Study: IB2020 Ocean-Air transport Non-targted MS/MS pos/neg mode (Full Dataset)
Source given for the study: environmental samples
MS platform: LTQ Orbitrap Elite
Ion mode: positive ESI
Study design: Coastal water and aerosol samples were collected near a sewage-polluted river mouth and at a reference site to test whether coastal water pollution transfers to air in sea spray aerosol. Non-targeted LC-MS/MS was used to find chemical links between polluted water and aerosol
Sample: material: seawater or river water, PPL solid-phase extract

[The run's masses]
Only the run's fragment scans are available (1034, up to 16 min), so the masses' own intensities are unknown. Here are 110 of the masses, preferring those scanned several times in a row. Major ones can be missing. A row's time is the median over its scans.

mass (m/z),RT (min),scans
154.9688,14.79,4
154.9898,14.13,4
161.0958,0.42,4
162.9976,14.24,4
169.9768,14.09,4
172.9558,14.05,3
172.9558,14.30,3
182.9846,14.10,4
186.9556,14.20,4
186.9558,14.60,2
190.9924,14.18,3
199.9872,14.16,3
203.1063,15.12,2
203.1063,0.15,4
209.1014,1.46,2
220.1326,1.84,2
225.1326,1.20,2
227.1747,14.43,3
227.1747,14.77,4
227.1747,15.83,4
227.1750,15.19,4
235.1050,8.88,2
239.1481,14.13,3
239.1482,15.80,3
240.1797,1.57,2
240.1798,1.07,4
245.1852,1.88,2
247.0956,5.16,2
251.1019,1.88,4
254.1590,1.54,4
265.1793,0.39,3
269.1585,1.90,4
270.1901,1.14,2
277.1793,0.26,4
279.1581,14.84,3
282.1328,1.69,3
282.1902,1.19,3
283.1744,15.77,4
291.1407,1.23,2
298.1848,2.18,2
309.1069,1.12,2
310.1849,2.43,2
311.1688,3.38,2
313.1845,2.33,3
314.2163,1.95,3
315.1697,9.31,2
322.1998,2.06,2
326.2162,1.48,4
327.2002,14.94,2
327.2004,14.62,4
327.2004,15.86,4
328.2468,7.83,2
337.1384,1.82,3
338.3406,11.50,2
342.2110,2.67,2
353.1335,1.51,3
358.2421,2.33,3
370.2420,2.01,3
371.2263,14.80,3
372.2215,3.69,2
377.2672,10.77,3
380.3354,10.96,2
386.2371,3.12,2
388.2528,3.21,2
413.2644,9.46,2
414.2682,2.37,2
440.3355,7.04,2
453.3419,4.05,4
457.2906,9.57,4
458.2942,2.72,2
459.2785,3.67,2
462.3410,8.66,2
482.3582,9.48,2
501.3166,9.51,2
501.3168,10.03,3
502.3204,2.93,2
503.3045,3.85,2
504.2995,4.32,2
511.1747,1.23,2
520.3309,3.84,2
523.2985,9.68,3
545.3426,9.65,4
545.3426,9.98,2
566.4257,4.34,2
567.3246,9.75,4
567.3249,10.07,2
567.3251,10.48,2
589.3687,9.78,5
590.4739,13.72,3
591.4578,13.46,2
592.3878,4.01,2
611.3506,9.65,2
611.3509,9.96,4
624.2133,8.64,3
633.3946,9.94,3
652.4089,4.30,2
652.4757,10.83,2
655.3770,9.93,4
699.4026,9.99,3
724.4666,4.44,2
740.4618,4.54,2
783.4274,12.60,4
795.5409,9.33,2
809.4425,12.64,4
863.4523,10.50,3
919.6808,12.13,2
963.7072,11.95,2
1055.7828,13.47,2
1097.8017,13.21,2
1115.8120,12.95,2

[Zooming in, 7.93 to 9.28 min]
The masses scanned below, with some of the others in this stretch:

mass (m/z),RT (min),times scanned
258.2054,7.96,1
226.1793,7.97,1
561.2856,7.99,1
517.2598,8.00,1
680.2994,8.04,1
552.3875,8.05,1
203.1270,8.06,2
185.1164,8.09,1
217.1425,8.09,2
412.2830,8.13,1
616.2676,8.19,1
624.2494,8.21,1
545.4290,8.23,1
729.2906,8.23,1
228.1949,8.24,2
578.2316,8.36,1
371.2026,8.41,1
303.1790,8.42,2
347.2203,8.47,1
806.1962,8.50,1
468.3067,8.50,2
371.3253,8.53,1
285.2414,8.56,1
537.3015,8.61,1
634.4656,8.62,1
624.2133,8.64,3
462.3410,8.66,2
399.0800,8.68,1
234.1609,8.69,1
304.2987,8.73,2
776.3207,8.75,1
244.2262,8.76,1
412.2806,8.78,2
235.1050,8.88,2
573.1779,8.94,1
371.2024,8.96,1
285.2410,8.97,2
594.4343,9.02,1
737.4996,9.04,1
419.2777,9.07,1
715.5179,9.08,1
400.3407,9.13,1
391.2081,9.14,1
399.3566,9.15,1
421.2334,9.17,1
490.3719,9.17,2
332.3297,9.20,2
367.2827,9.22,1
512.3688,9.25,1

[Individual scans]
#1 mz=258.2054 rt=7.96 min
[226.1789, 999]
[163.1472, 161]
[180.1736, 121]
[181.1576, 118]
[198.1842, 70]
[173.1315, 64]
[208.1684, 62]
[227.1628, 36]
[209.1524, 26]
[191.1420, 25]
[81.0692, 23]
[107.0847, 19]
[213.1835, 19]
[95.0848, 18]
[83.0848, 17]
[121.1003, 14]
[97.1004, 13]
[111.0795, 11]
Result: Ion C14H28NO3+, likely [M+H]+ of C14H27NO3; structure open. Likely class: Fatty Acyls.
Candidates for C14H27NO3 [M+H]+, with the chance of each: 0.09 COC(=O)CCCCCCCCCCCC(N)=O (in silico); 0.03 14-amino-14-oxotetradecanoic acid, NC(=O)CCCCCCCCCCCCC(=O)O (in silico); 0.88 not listed
Peak assignments: 226.1789 C13H24NO2+ (CH4O lost); 208.1684 C13H22NO+; 198.1842 C12H24NO+ (C2H4O2 lost); 181.1576 C12H21O+ (C2H7NO2 lost); 180.1736 C12H22N+ (C2H6O3 lost); 173.1315 C13H17+; 163.1472 C12H19+

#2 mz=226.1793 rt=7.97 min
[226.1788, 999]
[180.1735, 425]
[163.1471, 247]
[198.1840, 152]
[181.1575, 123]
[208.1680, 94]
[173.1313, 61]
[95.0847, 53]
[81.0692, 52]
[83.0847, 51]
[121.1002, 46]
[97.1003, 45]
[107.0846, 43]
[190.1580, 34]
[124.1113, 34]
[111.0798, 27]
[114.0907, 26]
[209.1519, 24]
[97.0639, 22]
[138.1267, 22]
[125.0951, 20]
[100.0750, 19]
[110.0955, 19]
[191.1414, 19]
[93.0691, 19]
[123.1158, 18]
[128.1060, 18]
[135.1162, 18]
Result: The ion is C13H24NO2+.
Peak assignments: 226.1788 precursor; 209.1519 C13H21O2+ (NH3 lost); 208.1680 C13H22NO+ (H2O lost); 198.1840 C12H24NO+ (CO lost); 191.1414 C13H19O+ (H2O + NH3 lost); 190.1580 C13H20N+ (2 H2O lost); 181.1575 C12H21O+ (CH3NO lost); 180.1735 C12H22N+ (CH2O2 lost); 173.1313 C13H17+ (2 H2O + NH3 lost); 163.1471 C12H19+ (CH5NO2 lost); 138.1267 C9H16N+ (C4H8O2 lost); 135.1162 C10H15+ (C3H9NO2 lost); 128.1060 C7H14NO+ (C6H10O lost); 125.0951 C8H13O+ (C5H11NO lost); 124.1113 C8H14N+ (C5H10O2 lost); 123.1158 C9H15+ (C4H9NO2 lost); 121.1002 C9H13+ (C4H11NO2 lost); 114.0907 C6H12NO+ (C7H12O lost); 111.0798 C7H11O+ (C6H13NO lost); 110.0955 C7H12N+ (C6H12O2 lost); 107.0846 C8H11+ (C5H13NO2 lost); 100.0750 C5H10NO+ (C8H14O lost); 97.1003 C7H13+ (C6H11NO2 lost); 97.0639 C6H9O+ (C7H15NO lost); 95.0847 C7H11+ (C6H13NO2 lost); 93.0691 C7H9+ (C6H15NO2 lost); 83.0847 C6H11+ (C7H13NO2 lost); 81.0692 C6H9+ (C7H15NO2 lost)

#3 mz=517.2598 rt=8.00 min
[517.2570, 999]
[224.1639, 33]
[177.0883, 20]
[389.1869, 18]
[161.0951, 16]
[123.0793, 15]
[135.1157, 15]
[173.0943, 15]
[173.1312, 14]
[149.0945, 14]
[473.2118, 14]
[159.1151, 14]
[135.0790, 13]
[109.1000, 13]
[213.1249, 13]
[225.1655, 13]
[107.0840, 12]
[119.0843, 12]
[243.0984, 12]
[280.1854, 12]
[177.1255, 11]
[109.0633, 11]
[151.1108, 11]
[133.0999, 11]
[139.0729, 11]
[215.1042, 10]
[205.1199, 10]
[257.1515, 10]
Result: Low-mass fragments fit 173.1312 C13H17+, 151.1108 C10H15O+, 135.1157 C10H15+, 135.0790 C9H11O+, 133.0999 C10H13+, 123.0793 C8H11O+, 119.0843 C9H11+, 109.1000 C8H13+. No confident formula. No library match.

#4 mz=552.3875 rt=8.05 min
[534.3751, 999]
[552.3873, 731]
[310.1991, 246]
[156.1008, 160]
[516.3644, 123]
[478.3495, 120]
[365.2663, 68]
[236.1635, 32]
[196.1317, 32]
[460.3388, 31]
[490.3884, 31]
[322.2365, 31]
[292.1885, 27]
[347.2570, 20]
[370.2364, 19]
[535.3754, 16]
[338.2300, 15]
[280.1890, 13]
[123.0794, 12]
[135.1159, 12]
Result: Best ion formula, uncertain: C31H54NO7+.
Peak assignments: 552.3873 precursor; 534.3751 C31H52NO6+ (H2O lost); 516.3644 C31H50NO5+ (2 H2O lost); 478.3495 C28H48NO5+ (C3H6O2 lost); 365.2663 C22H37O4+ (C9H17NO3 lost); 310.1991 C17H28NO4+; 156.1008 C8H14NO2+

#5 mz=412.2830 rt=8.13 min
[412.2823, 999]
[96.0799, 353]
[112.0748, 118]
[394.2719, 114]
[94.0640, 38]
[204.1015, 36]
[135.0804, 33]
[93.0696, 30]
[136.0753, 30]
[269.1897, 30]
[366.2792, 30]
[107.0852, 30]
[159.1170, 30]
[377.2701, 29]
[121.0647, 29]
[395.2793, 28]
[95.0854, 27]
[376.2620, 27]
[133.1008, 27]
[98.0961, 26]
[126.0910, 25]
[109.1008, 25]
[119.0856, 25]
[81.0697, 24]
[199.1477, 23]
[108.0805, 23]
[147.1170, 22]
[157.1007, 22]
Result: The ion is C26H38NO3+.
Peak assignments: 412.2823 precursor; 394.2719 C26H36NO2+ (H2O lost); 376.2620 C26H34NO+ (2 H2O lost); 204.1015 C12H14NO2+; 157.1007 C12H13+; 136.0753 C8H10NO+; 135.0804 C9H11O+; 133.1008 C10H13+; 126.0910 C7H12NO+; 121.0647 C8H9O+; 119.0856 C9H11+; 112.0748 C6H10NO+; 109.1008 C8H13+; 108.0805 C7H10N+; 107.0852 C8H11+; 98.0961 C6H12N+; 96.0799 C6H10N+; 95.0854 C7H11+; 94.0640 C6H8N+; 93.0696 C7H9+; 81.0697 C6H9+

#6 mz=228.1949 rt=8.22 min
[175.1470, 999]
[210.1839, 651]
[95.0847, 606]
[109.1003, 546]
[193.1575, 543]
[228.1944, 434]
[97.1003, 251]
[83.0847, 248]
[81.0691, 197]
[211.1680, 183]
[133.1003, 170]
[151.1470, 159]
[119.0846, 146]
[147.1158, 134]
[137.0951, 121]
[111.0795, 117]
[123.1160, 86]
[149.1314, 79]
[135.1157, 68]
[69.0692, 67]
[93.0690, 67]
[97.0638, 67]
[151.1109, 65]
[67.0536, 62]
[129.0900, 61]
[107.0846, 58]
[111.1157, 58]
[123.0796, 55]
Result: The ion is C13H26NO2+.
Peak assignments: 228.1944 precursor; 211.1680 C13H23O2+ (NH3 lost); 210.1839 C13H24NO+ (H2O lost); 193.1575 C13H21O+ (H2O + NH3 lost); 175.1470 C13H19+ (2 H2O + NH3 lost); 151.1470 C11H19+ (C2H7NO2 lost); 151.1109 C10H15O+; 149.1314 C11H17+; 147.1158 C11H15+; 135.1157 C10H15+; 133.1003 C10H13+; 129.0900 C7H13O2+ (C6H13N lost); 123.1160 C9H15+ (C4H11NO2 lost); 123.0796 C8H11O+; 119.0846 C9H11+; 111.1157 C8H15+ (C5H11NO2 lost); 111.0795 C7H11O+ (C6H15NO lost); 109.1003 C8H13+ (C5H13NO2 lost); 107.0846 C8H11+; 97.1003 C7H13+ (C6H13NO2 lost); 97.0638 C6H9O+ (C7H17NO lost); 95.0847 C7H11+ (C6H15NO2 lost); 93.0690 C7H9+; 83.0847 C6H11+ (C7H15NO2 lost); 81.0691 C6H9+ (C7H17NO2 lost); 69.0692 C5H9+ (C8H17NO2 lost); 67.0536 C5H7+ (C8H19NO2 lost)

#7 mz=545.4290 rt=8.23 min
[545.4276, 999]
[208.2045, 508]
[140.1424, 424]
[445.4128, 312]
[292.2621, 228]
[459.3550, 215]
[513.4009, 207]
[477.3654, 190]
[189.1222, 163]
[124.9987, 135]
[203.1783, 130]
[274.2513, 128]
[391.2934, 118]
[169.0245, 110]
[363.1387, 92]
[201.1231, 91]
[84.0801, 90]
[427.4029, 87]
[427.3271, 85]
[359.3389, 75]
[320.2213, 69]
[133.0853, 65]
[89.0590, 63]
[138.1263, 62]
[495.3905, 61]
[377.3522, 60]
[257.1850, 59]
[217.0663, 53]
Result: Ion C33H57N2O4+, likely [M+H]+ of C33H56N2O4; structure open.
Peak assignments: 545.4276 precursor; 513.4009 C32H53N2O3+ (CH4O lost); 495.3905 C32H51N2O2+; 477.3654 C28H49N2O4+ (C5H8 lost); 459.3550 C28H47N2O3+ (C5H10O lost); 445.4128 C29H53N2O+ (C4H4O3 lost); 427.4029 C29H51N2+ (C4H6O4 lost); 391.2934 C23H39N2O3+ (C10H18O lost); 359.3389 C24H43N2+ (C9H14O4 lost); 292.2621 C19H34NO+; 274.2513 C19H32N+; 257.1850 C13H25N2O3+; 208.2045 C14H26N+; 203.1783 C15H23+; 189.1222 C8H17N2O3+; 140.1424 C9H18N+; 138.1263 C9H16N+; 84.0801 C5H10N+

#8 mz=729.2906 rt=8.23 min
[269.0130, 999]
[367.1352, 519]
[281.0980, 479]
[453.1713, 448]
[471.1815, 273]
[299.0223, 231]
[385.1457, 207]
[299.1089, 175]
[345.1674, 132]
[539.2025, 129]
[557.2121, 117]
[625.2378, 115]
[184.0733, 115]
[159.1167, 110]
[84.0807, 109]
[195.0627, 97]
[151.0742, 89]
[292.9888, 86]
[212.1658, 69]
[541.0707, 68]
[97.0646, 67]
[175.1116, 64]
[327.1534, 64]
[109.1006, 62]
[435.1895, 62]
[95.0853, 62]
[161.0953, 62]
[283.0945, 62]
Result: Low-mass fragments fit 109.1006 C8H13+, 97.0646 C6H9O+, 95.0853 C7H11+, 84.0807 C5H10N+. No confident formula. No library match.

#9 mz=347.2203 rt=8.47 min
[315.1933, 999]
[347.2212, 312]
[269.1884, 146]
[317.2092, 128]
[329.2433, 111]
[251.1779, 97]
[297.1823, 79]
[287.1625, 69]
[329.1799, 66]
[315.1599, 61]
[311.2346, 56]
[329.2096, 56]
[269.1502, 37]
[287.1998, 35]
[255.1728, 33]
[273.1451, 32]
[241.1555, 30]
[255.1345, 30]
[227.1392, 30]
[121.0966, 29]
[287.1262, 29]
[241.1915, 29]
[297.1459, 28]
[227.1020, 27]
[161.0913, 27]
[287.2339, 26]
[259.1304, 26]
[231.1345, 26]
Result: Ion C21H31O4+, likely [M+H]+ of C21H30O4; structure open.
Peak assignments: 347.2212 precursor; 329.2096 C21H29O3+ (H2O lost); 317.2092 C20H29O3+ (CH2O lost); 315.1933 C20H27O3+ (CH4O lost); 297.1823 C20H25O2+; 287.1625 C18H23O3+ (C3H8O lost); 269.1884 C19H25O+ (C2H6O3 lost); 251.1779 C19H23+

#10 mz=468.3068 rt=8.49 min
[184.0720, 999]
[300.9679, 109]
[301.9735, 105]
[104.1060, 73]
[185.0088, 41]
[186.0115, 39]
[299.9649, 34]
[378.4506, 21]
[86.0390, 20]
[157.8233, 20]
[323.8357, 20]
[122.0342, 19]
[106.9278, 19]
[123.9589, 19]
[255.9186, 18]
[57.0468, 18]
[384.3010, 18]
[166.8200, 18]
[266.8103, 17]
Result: Fragments are those of a lysophosphatidylcholine. Mass fits LPC 14:0, C22H46NO7P, as [M+H]+. Branching and the place of the chain on the backbone are not determined.
Peak assignments: 184.0720 C5H15NO4P+; 104.1060 C5H14NO+

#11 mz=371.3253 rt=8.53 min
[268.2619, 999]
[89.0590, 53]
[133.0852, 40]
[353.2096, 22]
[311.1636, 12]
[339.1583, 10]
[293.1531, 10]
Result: The ion is C21H43N2O3+.
Peak assignments: 268.2619 C17H34NO+ (C4H9NO2 lost)

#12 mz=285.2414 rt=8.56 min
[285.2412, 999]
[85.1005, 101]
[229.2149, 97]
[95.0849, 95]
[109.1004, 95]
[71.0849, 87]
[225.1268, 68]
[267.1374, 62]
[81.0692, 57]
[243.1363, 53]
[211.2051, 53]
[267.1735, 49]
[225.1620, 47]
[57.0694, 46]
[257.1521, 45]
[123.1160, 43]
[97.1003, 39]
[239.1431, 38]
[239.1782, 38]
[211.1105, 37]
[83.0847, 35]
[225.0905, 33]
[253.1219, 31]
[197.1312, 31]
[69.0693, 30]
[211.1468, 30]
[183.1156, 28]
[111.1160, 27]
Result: The ion is C17H33O3+.
Peak assignments: 285.2412 precursor; 229.2149 C14H29O2+ (C3H4O lost); 211.2051 C14H27O+ (C3H6O2 lost); 123.1160 C9H15+ (C8H18O3 lost); 111.1160 C8H15+ (C9H18O3 lost); 109.1004 C8H13+ (C9H20O3 lost); 97.1003 C7H13+ (C10H20O3 lost); 95.0849 C7H11+ (C10H22O3 lost); 85.1005 C6H13+; 83.0847 C6H11+; 81.0692 C6H9+; 71.0849 C5H11+; 69.0693 C5H9+; 57.0694 C4H9+

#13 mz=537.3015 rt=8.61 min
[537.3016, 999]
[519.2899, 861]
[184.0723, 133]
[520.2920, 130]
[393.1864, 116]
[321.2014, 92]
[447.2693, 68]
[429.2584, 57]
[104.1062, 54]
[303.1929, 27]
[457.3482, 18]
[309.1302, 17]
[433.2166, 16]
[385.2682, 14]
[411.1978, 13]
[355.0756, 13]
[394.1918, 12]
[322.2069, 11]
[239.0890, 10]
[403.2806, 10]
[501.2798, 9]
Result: Ion C27H46NaO9+, likely [M+Na]+ of C27H46O9; structure open.
Peak assignments: 537.3016 precursor; 519.2899 C27H44NaO8+ (H2O lost); 447.2693 C24H40NaO6+ (C3H6O3 lost); 429.2584 C24H38NaO5+ (C3H8O4 lost); 393.1864 C19H30NaO7+ (C8H16O2 lost); 321.2014 C17H30NaO4+

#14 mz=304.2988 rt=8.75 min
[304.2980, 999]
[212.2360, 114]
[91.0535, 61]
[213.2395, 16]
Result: [M]+ of C21H38N: Benzododecinium, CCCCCCCCCCCC[N+](C)(C)Cc1ccccc1, or an isomer much like it.
Peak assignments: 304.2980 precursor; 212.2360 C14H30N+ (C7H8 lost); 91.0535 C7H7+

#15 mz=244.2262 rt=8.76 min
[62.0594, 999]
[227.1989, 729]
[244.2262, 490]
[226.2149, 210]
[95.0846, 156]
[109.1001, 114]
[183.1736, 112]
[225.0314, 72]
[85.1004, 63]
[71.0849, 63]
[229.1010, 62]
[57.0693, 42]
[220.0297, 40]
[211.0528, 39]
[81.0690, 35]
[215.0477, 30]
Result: Neutral formula C14H29NO2 ([M+H]+); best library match N-lauroylethanolamine, SMILES CCCCCCCCCCCC(=O)NCCO. Branching and double-bond position are not determined by this spectrum.
Peak assignments: 244.2262 precursor; 227.1989 C14H27O2+ (NH3 lost); 226.2149 C14H28NO+ (H2O lost); 109.1001 C8H13+; 95.0846 C7H11+; 62.0594 C2H8NO+ (C12H22O lost); 57.0693 C4H9+ (C10H21NO2 lost)

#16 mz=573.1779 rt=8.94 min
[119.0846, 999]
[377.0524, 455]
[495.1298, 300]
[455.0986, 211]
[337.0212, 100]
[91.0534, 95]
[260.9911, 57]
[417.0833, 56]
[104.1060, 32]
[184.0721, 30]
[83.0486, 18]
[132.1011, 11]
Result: Precursor loses C6H6 to 495.1298. Low-mass fragments fit 119.0846 C9H11+, 91.0534 C7H7+. Candidate ion formulas, none certain: C30H29N4O6S+, score 0.18. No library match.

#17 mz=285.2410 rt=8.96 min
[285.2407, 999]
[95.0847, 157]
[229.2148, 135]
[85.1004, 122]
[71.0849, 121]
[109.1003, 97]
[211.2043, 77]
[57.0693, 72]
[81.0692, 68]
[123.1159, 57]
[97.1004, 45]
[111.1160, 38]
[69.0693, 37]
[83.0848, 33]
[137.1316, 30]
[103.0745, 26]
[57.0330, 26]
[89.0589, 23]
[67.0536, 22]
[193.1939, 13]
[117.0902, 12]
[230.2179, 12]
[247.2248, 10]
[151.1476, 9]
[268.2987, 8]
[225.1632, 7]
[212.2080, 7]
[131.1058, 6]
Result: The ion is C17H33O3+. Likely class: Glycerolipids.
Peak assignments: 285.2407 precursor; 247.2248 C14H31O3+ (C3H2 lost); 229.2148 C14H29O2+ (C3H4O lost); 211.2043 C14H27O+ (C3H6O2 lost); 193.1939 C14H25+ (C3H8O3 lost); 151.1476 C11H19+ (C6H14O3 lost); 137.1316 C10H17+ (C7H16O3 lost); 131.1058 C7H15O2+ (C10H18O lost); 123.1159 C9H15+ (C8H18O3 lost); 117.0902 C6H13O2+ (C11H20O lost); 111.1160 C8H15+ (C9H18O3 lost); 109.1003 C8H13+ (C9H20O3 lost); 103.0745 C5H11O2+ (C12H22O lost); 97.1004 C7H13+ (C10H20O3 lost); 95.0847 C7H11+ (C10H22O3 lost); 85.1004 C6H13+; 83.0848 C6H11+; 81.0692 C6H9+; 71.0849 C5H11+; 69.0693 C5H9+; 67.0536 C5H7+; 57.0693 C4H9+; 57.0330 C3H5O+

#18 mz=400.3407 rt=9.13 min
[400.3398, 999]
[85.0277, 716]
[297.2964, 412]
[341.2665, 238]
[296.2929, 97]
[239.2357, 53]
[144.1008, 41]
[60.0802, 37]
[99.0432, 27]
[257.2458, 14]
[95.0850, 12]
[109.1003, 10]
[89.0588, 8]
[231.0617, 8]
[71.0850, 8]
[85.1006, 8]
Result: Lipid: CAR 16:0 (C23H45NO4, [M+H]+).
Peak assignments: 400.3398 precursor; 341.2665 C20H37O4+ (C3H9N lost); 296.2929 C19H38NO+ (C4H8O3 lost); 239.2357 C16H31O+ (C7H15NO3 lost); 144.1008 C7H14NO2+; 85.0277 C4H5O2+; 60.0802 C3H10N+

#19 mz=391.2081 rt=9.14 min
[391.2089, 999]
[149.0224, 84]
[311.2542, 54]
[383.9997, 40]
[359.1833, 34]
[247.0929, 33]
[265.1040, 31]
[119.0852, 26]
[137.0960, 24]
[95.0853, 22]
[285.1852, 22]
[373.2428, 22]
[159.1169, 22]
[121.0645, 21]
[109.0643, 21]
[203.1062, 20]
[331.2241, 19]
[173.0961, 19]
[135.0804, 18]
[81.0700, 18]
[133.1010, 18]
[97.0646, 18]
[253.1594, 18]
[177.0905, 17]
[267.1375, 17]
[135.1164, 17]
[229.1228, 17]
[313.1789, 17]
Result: Low-mass fragments fit 135.1164 C10H15+, 119.0852 C9H11+, 109.0643 C7H9O+, 97.0646 C6H9O+, 95.0853 C7H11+. No confident formula. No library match.

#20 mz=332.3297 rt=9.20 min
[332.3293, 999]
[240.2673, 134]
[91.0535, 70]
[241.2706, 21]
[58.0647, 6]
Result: [M]+ of C23H42N: Benzyl-dimethyl-tetradecylammonium, CCCCCCCCCCCCCC[N+](C)(C)Cc1ccccc1, or an isomer much like it.
Peak assignments: 332.3293 precursor; 240.2673 C16H34N+ (C7H8 lost); 91.0535 C7H7+; 58.0647 C3H8N+

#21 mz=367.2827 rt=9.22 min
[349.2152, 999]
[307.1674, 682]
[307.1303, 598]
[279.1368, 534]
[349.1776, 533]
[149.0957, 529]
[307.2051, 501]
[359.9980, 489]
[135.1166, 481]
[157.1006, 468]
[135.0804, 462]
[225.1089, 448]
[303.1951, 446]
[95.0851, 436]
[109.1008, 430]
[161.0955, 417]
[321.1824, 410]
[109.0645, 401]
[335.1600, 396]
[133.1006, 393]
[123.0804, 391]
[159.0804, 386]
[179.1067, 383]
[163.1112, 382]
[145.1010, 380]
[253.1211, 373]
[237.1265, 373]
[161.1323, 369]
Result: Best ion formula, uncertain: C22H39O4+.

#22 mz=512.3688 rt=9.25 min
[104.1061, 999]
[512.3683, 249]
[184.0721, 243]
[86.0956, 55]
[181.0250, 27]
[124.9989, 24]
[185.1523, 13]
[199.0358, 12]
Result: The ion is C25H55NO7P+.
Peak assignments: 512.3683 precursor; 184.0721 C5H15NO4P+; 104.1061 C5H14NO+; 86.0956 C5H12N+

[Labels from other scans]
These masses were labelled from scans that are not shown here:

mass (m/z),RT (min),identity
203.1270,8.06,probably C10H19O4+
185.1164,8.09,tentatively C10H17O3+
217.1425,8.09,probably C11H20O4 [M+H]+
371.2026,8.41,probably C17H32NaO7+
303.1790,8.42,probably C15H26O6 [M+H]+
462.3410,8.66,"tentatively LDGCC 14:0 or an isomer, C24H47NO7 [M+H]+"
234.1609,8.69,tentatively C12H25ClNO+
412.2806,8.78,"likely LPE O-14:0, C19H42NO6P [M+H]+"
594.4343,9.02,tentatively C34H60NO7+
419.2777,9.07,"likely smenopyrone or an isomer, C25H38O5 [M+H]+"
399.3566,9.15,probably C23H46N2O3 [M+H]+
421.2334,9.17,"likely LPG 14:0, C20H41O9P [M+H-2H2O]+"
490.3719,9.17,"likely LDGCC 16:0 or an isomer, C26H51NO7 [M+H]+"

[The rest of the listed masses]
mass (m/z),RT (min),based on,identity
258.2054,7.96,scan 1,probably C14H27NO3 [M+H]+
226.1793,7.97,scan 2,C13H24NO2+
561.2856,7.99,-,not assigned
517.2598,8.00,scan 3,not assigned
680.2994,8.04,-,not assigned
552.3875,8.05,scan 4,tentatively C31H54NO7+
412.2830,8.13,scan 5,C26H38NO3+
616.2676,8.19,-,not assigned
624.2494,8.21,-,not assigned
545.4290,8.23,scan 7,probably C33H56N2O4 [M+H]+
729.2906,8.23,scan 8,not assigned
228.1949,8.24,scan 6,C13H26NO2+
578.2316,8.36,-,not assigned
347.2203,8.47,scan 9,probably C21H30O4 [M+H]+
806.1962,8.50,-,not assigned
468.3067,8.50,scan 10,"LPC 14:0, C22H46NO7P [M+H]+"
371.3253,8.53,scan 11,C21H43N2O3+
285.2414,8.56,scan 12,C17H33O3+
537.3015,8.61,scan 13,probably C27H46O9 [M+Na]+
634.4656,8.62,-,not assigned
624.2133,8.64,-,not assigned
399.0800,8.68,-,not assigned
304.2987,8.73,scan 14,"Benzododecinium or an isomer, C21H38N [M]+, usually a lab contaminant"
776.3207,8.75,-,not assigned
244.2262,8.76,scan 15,"putatively N-lauroylethanolamine or an isomer, C14H29NO2 [M+H]+"
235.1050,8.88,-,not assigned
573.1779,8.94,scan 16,not assigned
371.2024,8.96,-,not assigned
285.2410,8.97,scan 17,C17H33O3+
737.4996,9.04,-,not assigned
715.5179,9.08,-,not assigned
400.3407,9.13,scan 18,"CAR 16:0, C23H45NO4 [M+H]+"
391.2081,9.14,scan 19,not assigned
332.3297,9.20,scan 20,"Benzyl-dimethyl-tetradecylammonium or an isomer, C23H42N [M]+, usually a lab contaminant"
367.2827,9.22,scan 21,tentatively C22H39O4+
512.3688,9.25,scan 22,C25H55NO7P+